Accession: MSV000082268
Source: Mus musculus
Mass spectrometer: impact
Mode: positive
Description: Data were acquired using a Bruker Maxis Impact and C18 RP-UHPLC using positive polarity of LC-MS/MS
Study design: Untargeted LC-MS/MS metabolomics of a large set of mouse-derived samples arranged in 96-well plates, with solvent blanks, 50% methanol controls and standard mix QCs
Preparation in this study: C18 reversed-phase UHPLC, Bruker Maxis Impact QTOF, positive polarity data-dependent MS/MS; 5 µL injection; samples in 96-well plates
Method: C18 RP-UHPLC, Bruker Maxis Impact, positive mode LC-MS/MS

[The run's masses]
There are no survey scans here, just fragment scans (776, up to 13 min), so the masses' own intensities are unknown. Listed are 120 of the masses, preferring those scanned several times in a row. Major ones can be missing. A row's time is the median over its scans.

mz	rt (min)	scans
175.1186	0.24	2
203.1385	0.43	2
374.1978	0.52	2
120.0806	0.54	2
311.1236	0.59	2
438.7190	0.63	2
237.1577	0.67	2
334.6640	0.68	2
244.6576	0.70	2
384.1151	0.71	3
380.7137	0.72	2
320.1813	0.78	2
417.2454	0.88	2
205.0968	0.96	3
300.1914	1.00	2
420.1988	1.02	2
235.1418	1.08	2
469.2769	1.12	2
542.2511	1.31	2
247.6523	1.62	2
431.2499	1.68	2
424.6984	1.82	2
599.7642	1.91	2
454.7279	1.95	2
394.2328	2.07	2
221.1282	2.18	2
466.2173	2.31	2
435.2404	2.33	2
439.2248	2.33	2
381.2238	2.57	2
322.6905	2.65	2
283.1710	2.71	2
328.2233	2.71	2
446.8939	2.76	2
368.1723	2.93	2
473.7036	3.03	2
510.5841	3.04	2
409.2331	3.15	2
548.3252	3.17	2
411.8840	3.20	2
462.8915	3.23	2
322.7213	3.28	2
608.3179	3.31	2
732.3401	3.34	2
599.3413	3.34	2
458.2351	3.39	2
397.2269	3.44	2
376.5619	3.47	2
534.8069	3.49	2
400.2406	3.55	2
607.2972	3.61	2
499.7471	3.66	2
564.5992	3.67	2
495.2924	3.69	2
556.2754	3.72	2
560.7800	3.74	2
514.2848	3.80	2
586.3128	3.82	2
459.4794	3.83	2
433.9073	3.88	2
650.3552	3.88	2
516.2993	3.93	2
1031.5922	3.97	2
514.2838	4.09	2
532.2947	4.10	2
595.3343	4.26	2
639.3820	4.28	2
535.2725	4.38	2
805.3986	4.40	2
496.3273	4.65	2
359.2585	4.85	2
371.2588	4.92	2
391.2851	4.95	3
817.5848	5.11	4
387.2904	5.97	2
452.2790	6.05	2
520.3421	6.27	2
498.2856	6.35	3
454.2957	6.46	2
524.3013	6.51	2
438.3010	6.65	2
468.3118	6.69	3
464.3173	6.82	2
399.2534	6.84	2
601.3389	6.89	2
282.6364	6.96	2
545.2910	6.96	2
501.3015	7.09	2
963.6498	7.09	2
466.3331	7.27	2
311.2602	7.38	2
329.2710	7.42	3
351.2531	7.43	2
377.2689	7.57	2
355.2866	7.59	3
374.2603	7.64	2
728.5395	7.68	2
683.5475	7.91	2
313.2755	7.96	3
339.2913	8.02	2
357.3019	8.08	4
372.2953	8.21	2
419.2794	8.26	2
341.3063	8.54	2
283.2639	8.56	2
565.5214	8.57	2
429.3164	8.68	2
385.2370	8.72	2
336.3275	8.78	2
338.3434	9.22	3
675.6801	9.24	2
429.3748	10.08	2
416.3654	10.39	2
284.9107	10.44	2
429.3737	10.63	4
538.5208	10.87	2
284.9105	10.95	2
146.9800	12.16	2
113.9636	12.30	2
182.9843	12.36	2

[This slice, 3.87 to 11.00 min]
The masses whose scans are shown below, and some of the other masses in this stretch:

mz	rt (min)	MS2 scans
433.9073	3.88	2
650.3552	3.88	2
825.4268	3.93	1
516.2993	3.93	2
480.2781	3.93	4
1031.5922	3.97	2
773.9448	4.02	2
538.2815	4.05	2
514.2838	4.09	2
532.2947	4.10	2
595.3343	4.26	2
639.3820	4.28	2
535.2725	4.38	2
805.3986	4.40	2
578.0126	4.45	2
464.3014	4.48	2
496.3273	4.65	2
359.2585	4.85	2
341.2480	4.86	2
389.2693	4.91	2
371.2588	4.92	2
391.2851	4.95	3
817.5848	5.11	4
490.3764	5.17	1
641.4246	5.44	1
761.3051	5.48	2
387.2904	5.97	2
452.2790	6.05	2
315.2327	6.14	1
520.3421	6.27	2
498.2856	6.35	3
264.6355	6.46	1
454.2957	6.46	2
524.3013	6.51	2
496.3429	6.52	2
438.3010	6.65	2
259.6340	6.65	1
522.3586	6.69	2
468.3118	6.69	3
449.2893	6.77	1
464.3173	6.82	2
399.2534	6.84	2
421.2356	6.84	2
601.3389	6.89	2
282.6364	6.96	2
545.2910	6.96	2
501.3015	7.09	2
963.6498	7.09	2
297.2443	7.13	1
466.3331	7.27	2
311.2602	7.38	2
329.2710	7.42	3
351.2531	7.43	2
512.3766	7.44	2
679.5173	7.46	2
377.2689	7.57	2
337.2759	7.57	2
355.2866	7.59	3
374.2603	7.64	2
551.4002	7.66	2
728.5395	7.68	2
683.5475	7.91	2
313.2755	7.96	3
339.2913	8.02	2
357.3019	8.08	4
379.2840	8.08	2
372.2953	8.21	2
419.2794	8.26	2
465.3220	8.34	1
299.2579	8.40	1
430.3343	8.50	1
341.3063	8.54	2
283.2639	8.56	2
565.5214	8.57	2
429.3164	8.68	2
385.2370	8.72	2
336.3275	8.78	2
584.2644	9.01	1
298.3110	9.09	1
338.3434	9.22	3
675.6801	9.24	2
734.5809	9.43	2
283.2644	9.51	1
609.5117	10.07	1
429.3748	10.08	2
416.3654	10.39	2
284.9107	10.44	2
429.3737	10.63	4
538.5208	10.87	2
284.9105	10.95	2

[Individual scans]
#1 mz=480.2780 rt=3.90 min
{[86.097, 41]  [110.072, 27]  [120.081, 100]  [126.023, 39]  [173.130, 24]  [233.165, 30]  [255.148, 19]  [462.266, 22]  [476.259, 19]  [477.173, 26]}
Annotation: The ion is C26H42NO5S+. This scan alone may not settle the call.

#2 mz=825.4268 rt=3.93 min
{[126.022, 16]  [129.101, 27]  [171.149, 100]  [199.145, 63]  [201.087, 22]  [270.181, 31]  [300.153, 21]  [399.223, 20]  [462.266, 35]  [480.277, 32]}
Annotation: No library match. No confident formula.

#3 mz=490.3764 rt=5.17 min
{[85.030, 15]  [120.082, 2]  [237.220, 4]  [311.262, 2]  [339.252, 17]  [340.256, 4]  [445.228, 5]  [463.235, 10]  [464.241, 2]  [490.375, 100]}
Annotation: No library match. No confident formula. Fragments with one fitting formula: 85.030 C4H5O2+.

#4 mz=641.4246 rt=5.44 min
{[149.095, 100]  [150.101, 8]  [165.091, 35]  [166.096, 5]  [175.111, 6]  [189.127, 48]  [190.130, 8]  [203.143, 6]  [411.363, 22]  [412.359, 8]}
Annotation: C35H61O10+; most likely C35H60O10 as [M+H]+. No structure assigned.

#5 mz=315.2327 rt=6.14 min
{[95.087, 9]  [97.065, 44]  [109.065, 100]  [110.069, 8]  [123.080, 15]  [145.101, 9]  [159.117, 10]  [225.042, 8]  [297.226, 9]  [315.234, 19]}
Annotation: Tentatively progesterone, CC(=O)C1CCC2C3CCC4=CC(=O)CCC4(C)C3CCC12C (C21H30O2, [M+H]+).
Ranked candidates for C21H30O2 [M+H]+: progesterone, CC(=O)C1CCC2C3CCC4=CC(=O)CCC4(C)C3CCC12C: 0.54; CC(=O)C1CCC2C1CCC1(C)C2CCC2=CC(=O)CCC21C: 0.16; CC(=O)C1CCC2C3CCC4=CC(=O)CCC4C3(C)CCC12C: 0.06; CC(=O)C1CCC2C3CCC4=CCC(=O)CC4(C)C3CCC12C: 0.04; none of these: 0.20

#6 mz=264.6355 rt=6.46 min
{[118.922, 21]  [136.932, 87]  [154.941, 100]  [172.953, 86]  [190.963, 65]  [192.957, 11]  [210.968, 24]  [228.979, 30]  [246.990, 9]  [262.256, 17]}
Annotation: Likely inorganic or metal-containing ion.

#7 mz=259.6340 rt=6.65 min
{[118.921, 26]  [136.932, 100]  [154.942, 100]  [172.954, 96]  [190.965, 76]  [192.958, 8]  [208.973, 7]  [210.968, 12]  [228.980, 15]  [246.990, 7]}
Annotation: Likely inorganic or metal-containing ion.

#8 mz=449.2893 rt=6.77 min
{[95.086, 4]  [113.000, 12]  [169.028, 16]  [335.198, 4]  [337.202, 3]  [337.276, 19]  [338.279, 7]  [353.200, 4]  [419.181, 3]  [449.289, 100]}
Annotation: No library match. Tentative formulas, best first: C24H42NaO6+, score 0.16. Fragments with one fitting formula: 95.086 C7H11+.

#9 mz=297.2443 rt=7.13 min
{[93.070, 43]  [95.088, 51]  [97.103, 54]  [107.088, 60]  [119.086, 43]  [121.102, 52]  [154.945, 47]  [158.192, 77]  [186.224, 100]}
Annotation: Ion formula probably C18H33O3+. Some main peaks are unassigned, so the spectrum may be mixed.

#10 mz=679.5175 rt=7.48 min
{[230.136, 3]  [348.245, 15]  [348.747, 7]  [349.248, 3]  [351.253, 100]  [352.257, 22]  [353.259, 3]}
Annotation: Probably MG 16:1, C19H36O4, as [2M+Na]+. This ion alone may not settle the call.

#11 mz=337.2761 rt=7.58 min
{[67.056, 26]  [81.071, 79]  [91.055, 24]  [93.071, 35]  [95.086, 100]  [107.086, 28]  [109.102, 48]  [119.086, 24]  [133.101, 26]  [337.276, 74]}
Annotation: Tentatively the lipid MG 18:2 (C21H38O4, [M+H-H2O]+).

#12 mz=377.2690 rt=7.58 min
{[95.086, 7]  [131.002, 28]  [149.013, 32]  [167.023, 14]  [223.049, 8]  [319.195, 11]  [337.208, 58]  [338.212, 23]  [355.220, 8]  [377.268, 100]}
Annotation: Comes out with scan 11, and together they fit one molecule, C21H38O4, as [M+H-H2O]+ there and [M+Na]+ here. The ion is then C21H38NaO4+.

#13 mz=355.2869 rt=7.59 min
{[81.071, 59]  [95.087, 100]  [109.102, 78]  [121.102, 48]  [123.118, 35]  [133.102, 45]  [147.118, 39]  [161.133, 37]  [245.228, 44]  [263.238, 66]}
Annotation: Appears at about the same time as scan 11, and the two masses fit one molecule, C21H38O4, as [M+H-H2O]+ there and [M+H]+ here. So this ion is probably C21H39O4+.

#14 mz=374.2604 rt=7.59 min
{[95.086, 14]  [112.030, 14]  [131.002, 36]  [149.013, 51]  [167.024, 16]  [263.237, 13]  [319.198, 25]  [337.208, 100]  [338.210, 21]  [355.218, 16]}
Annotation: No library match. No confident formula. Fragments with one fitting formula: 95.086 C7H11+.

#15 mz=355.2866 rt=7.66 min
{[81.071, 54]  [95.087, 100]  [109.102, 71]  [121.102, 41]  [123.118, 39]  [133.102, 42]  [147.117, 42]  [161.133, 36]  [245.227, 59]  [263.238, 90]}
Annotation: Elutes with scan 11, and together they fit one molecule, C21H38O4, as [M+H-H2O]+ there and [M+H]+ here. The ion is then C21H39O4+.

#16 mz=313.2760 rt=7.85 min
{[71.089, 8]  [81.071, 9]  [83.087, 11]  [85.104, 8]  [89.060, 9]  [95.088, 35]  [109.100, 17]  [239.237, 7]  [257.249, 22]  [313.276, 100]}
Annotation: The ion is C19H37O3+.

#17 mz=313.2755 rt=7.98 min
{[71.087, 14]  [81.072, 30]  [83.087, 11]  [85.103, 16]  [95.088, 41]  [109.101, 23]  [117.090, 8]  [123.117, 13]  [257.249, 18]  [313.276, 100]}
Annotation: The ion is C19H37O3+.

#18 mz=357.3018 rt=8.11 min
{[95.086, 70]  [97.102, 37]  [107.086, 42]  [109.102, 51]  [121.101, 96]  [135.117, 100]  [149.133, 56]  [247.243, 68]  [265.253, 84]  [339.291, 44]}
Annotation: [M+H]+ of MG 18:1, C21H40O4; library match, given at the level the spectrum supports.

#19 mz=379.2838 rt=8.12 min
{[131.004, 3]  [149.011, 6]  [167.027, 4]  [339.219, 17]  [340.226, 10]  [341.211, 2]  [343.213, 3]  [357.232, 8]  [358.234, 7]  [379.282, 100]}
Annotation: Elutes with scan 18, and together they fit one molecule, C21H40O4, as [M+H]+ there and [M+Na]+ here. The ion is then C21H40NaO4+.

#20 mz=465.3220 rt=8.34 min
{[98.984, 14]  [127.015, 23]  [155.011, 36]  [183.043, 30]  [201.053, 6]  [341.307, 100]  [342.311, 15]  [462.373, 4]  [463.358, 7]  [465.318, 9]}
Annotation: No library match. Tentative formulas, best first: C25H46NaO6+, score 0.09.

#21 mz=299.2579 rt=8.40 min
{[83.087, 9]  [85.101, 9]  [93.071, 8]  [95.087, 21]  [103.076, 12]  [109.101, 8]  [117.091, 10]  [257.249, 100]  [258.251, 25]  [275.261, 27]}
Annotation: C18H35O3+; most likely C18H34O3 as [M+H]+. No structure assigned.

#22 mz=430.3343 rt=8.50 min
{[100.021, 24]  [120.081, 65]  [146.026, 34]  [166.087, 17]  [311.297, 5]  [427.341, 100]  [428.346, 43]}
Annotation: The ion is C27H44NO3+. This scan alone may not settle the call. Some main peaks are unassigned, so the spectrum may be mixed.

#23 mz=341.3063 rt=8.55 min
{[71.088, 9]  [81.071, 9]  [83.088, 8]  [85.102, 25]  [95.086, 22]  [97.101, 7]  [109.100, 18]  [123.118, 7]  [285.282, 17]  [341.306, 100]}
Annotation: Probably MG 18:0, C21H42O4, as [M+H-H2O]+.

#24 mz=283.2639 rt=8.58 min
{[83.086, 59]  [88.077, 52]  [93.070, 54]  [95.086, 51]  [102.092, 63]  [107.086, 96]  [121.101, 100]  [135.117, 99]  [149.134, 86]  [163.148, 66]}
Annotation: C18H35O2+; most likely C18H34O2 as [M+H]+. No structure assigned.

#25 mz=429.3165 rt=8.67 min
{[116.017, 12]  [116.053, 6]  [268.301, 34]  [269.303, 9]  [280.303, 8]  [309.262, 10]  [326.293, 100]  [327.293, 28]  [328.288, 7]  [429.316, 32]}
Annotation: C23H45N2O3S+; most likely C23H44N2O3S as [M+H]+. No structure assigned. Likely class: Carboxylic acids and derivatives.
Ranked candidates for C23H44N2O3S [M+H]+: CCCCCCCCCCCCCCCCCC1NC(C(=O)NCC(=O)O)CS1 (in silico): 0.10; CCCCCCCCC=CCCCCCCCCNC(CS)C(=O)NCC(=O)O (in silico): 0.07; none of these: 0.83

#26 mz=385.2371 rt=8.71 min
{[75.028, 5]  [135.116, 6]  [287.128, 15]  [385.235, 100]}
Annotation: Ion formula probably C22H34NaO4+.
Ranked candidates for C22H34O4 [M+Na]+: Diheptyl phthalate, CCCCCCCOC(=O)c1ccccc1C(=O)OCCCCCCC: 0.36; none of these: 0.64

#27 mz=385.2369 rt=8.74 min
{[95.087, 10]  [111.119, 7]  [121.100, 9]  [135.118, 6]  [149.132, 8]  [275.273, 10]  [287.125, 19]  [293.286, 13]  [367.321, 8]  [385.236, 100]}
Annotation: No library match. No confident formula. Fragments with one fitting formula: 135.118 C10H15+, 111.119 C8H15+, 95.087 C7H11+.

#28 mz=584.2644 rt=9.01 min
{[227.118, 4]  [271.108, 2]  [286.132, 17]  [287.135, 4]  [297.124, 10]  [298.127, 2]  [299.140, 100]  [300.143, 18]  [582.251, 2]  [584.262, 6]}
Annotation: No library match. Tentative formulas, best first: C35H38NO7+, score 0.09.

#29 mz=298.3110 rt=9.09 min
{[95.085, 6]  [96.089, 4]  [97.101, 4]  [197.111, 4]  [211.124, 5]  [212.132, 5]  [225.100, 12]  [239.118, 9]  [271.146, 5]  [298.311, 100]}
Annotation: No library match. No confident formula. Fragments with one fitting formula: 97.101 C7H13+.

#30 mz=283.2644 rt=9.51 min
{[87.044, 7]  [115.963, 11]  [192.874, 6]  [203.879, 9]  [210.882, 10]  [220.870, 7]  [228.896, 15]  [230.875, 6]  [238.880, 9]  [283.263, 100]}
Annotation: Ion formula probably C18H35O2+. This spectrum alone may not be enough to confirm it.

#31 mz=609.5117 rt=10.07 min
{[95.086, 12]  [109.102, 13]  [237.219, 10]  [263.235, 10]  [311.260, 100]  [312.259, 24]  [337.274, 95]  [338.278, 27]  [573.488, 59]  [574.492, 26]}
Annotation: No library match. Tentative formulas, best first: C38H65N4O2+, score 0.17. Neutral losses: 2 H2O to 573.488.

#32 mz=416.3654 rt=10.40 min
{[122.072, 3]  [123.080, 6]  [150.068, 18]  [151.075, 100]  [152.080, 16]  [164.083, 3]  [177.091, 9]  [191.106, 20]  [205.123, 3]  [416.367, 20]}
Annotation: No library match. Tentative formulas, best first: C24H51NO2P+, score 0.30; C26H46N3O+, score 0.18.

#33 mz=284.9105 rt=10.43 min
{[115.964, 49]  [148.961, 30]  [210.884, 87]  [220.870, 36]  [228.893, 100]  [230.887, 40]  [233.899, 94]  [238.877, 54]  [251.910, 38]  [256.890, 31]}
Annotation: Likely inorganic or metal-containing ion.

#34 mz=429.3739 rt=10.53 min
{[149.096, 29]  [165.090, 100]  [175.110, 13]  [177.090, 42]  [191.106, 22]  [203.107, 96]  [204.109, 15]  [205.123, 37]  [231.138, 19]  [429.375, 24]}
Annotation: C29H49O2+; most likely C29H48O2 as [M+H]+. No structure assigned.

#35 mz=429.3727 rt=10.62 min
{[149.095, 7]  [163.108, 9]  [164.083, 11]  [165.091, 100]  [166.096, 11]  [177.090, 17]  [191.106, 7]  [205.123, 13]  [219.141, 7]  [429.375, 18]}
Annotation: C29H49O2+; most likely C29H48O2 as [M+H]+. No structure assigned.

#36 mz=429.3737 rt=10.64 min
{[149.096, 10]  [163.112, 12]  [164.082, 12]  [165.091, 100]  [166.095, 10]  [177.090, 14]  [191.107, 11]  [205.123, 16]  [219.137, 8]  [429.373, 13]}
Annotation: C29H49O2+; most likely C29H48O2 as [M+H]+. No structure assigned.

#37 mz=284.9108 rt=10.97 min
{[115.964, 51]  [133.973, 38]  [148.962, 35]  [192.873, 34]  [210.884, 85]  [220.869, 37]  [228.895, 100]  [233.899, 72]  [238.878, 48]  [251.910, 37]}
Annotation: Likely inorganic or metal-containing ion.

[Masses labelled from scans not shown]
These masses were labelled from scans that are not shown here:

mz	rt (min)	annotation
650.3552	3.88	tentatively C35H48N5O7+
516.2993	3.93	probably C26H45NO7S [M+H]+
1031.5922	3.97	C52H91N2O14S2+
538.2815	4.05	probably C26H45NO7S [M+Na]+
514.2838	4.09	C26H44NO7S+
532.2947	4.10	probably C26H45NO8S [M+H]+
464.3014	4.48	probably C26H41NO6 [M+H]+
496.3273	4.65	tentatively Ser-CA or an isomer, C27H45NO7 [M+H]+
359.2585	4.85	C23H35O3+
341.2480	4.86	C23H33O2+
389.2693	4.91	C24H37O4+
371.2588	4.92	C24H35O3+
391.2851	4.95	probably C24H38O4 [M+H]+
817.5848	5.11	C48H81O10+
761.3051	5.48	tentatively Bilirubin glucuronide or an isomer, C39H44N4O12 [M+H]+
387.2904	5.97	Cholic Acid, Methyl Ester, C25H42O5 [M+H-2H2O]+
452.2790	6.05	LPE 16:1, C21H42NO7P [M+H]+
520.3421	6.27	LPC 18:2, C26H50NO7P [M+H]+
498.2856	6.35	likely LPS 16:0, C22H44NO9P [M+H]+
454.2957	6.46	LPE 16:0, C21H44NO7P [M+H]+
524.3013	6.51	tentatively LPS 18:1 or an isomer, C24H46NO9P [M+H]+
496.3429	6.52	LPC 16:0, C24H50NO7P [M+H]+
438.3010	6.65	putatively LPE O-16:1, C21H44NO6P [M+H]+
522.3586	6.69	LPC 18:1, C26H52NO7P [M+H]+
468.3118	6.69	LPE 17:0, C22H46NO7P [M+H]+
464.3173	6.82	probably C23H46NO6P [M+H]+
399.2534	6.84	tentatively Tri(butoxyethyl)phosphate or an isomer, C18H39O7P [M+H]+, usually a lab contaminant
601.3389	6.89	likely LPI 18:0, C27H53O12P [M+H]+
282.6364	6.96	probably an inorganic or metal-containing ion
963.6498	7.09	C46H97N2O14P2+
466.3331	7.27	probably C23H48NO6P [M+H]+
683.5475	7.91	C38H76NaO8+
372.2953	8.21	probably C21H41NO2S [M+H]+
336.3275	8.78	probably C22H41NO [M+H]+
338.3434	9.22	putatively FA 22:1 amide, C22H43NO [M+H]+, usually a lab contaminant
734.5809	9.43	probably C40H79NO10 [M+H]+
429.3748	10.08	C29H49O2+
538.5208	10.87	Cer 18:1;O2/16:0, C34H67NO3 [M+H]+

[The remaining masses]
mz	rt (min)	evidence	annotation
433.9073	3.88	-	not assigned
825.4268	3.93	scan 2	not assigned
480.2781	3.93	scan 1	probably C26H42NO5S+
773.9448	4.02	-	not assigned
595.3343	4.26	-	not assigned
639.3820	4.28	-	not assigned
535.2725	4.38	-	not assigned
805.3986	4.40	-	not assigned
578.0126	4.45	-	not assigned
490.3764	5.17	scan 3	not assigned
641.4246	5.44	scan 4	probably C35H60O10 [M+H]+
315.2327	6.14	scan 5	tentatively progesterone, C21H30O2 [M+H]+
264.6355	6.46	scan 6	probably an inorganic or metal-containing ion
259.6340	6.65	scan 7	probably an inorganic or metal-containing ion
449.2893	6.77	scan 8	not assigned
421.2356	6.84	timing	probably [M+Na]+ of the molecule that gives 399.2534 (tentatively Tri(butoxyethyl)phosphate or an isomer), usually a lab contaminant
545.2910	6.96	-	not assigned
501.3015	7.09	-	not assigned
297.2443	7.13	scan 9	tentatively C18H33O3+ (the spectrum may be mixed)
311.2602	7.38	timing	probably [M+H-H2O]+ of the molecule that gives 679.5173 (likely MG 16:1)
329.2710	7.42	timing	probably [M+H]+ of the molecule that gives 679.5173 (likely MG 16:1)
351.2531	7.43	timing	probably [M+Na]+ of the molecule that gives 679.5173 (likely MG 16:1)
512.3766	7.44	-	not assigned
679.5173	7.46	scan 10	likely MG 16:1, C19H36O4 [2M+Na]+
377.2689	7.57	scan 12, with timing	probably [M+Na]+ of the molecule that gives 337.2759 (tentatively MG 18:2)
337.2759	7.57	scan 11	tentatively MG 18:2, C21H38O4 [M+H-H2O]+
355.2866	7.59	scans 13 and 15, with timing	probably [M+H]+ of the molecule that gives 337.2759 (tentatively MG 18:2)
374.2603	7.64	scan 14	not assigned
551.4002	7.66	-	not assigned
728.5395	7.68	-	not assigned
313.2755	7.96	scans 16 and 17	C19H37O3+
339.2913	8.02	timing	probably [M+H-H2O]+ of the molecule that gives 357.3019 (putatively MG 18:1)
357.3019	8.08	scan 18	putatively MG 18:1, C21H40O4 [M+H]+
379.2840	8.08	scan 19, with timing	probably [M+Na]+ of the molecule that gives 357.3019 (putatively MG 18:1)
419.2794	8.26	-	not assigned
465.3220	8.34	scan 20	not assigned
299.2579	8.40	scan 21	probably C18H34O3 [M+H]+
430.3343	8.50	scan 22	probably C27H44NO3+ (the spectrum may be mixed)
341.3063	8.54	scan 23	likely MG 18:0, C21H42O4 [M+H-H2O]+
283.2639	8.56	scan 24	probably C18H34O2 [M+H]+
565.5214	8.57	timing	probably [2M+H]+ of the molecule that gives 283.2639 (C18H34O2)
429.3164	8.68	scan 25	probably C23H44N2O3S [M+H]+
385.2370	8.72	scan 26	tentatively C22H34NaO4+
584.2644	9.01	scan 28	not assigned
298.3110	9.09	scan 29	not assigned
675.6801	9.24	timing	probably [2M+H]+ of the molecule that gives 338.3434 (putatively FA 22:1 amide), usually a lab contaminant
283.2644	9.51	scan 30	tentatively C18H35O2+
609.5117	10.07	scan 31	not assigned
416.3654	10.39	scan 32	not assigned
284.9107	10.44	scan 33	probably an inorganic or metal-containing ion
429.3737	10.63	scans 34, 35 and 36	probably C29H48O2 [M+H]+
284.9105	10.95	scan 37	probably an inorganic or metal-containing ion

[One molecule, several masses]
- At 6.84 min, 2 masses probably come from one molecule, tentatively Tri(butoxyethyl)phosphate or an isomer (C18H39O7P), usually a lab contaminant: 399.2534 [M+H]+ and 421.2356 [M+Na]+.
- At 7.46 min, 4 masses probably come from one molecule, likely MG 16:1 (C19H36O4): 679.5173 [2M+Na]+, 329.2710 [M+H]+, 351.2531 [M+Na]+ and 311.2602 [M+H-H2O]+.
- At 7.57 min, 3 masses probably come from one molecule, tentatively MG 18:2 (C21H38O4): 337.2759 [M+H-H2O]+, 355.2866 [M+H]+ and 377.2689 [M+Na]+.
- At 8.08 min, 3 masses probably come from one molecule, putatively MG 18:1 (C21H40O4): 357.3019 [M+H]+, 379.2840 [M+Na]+ and 339.2913 [M+H-H2O]+.
- At 8.56 min, 2 masses probably come from one molecule, C18H34O2: 283.2639 [M+H]+ and 565.5214 [2M+H]+.
- At 9.22 min, 2 masses probably come from one molecule, putatively FA 22:1 amide (C22H43NO), usually a lab contaminant: 338.3434 [M+H]+ and 675.6801 [2M+H]+.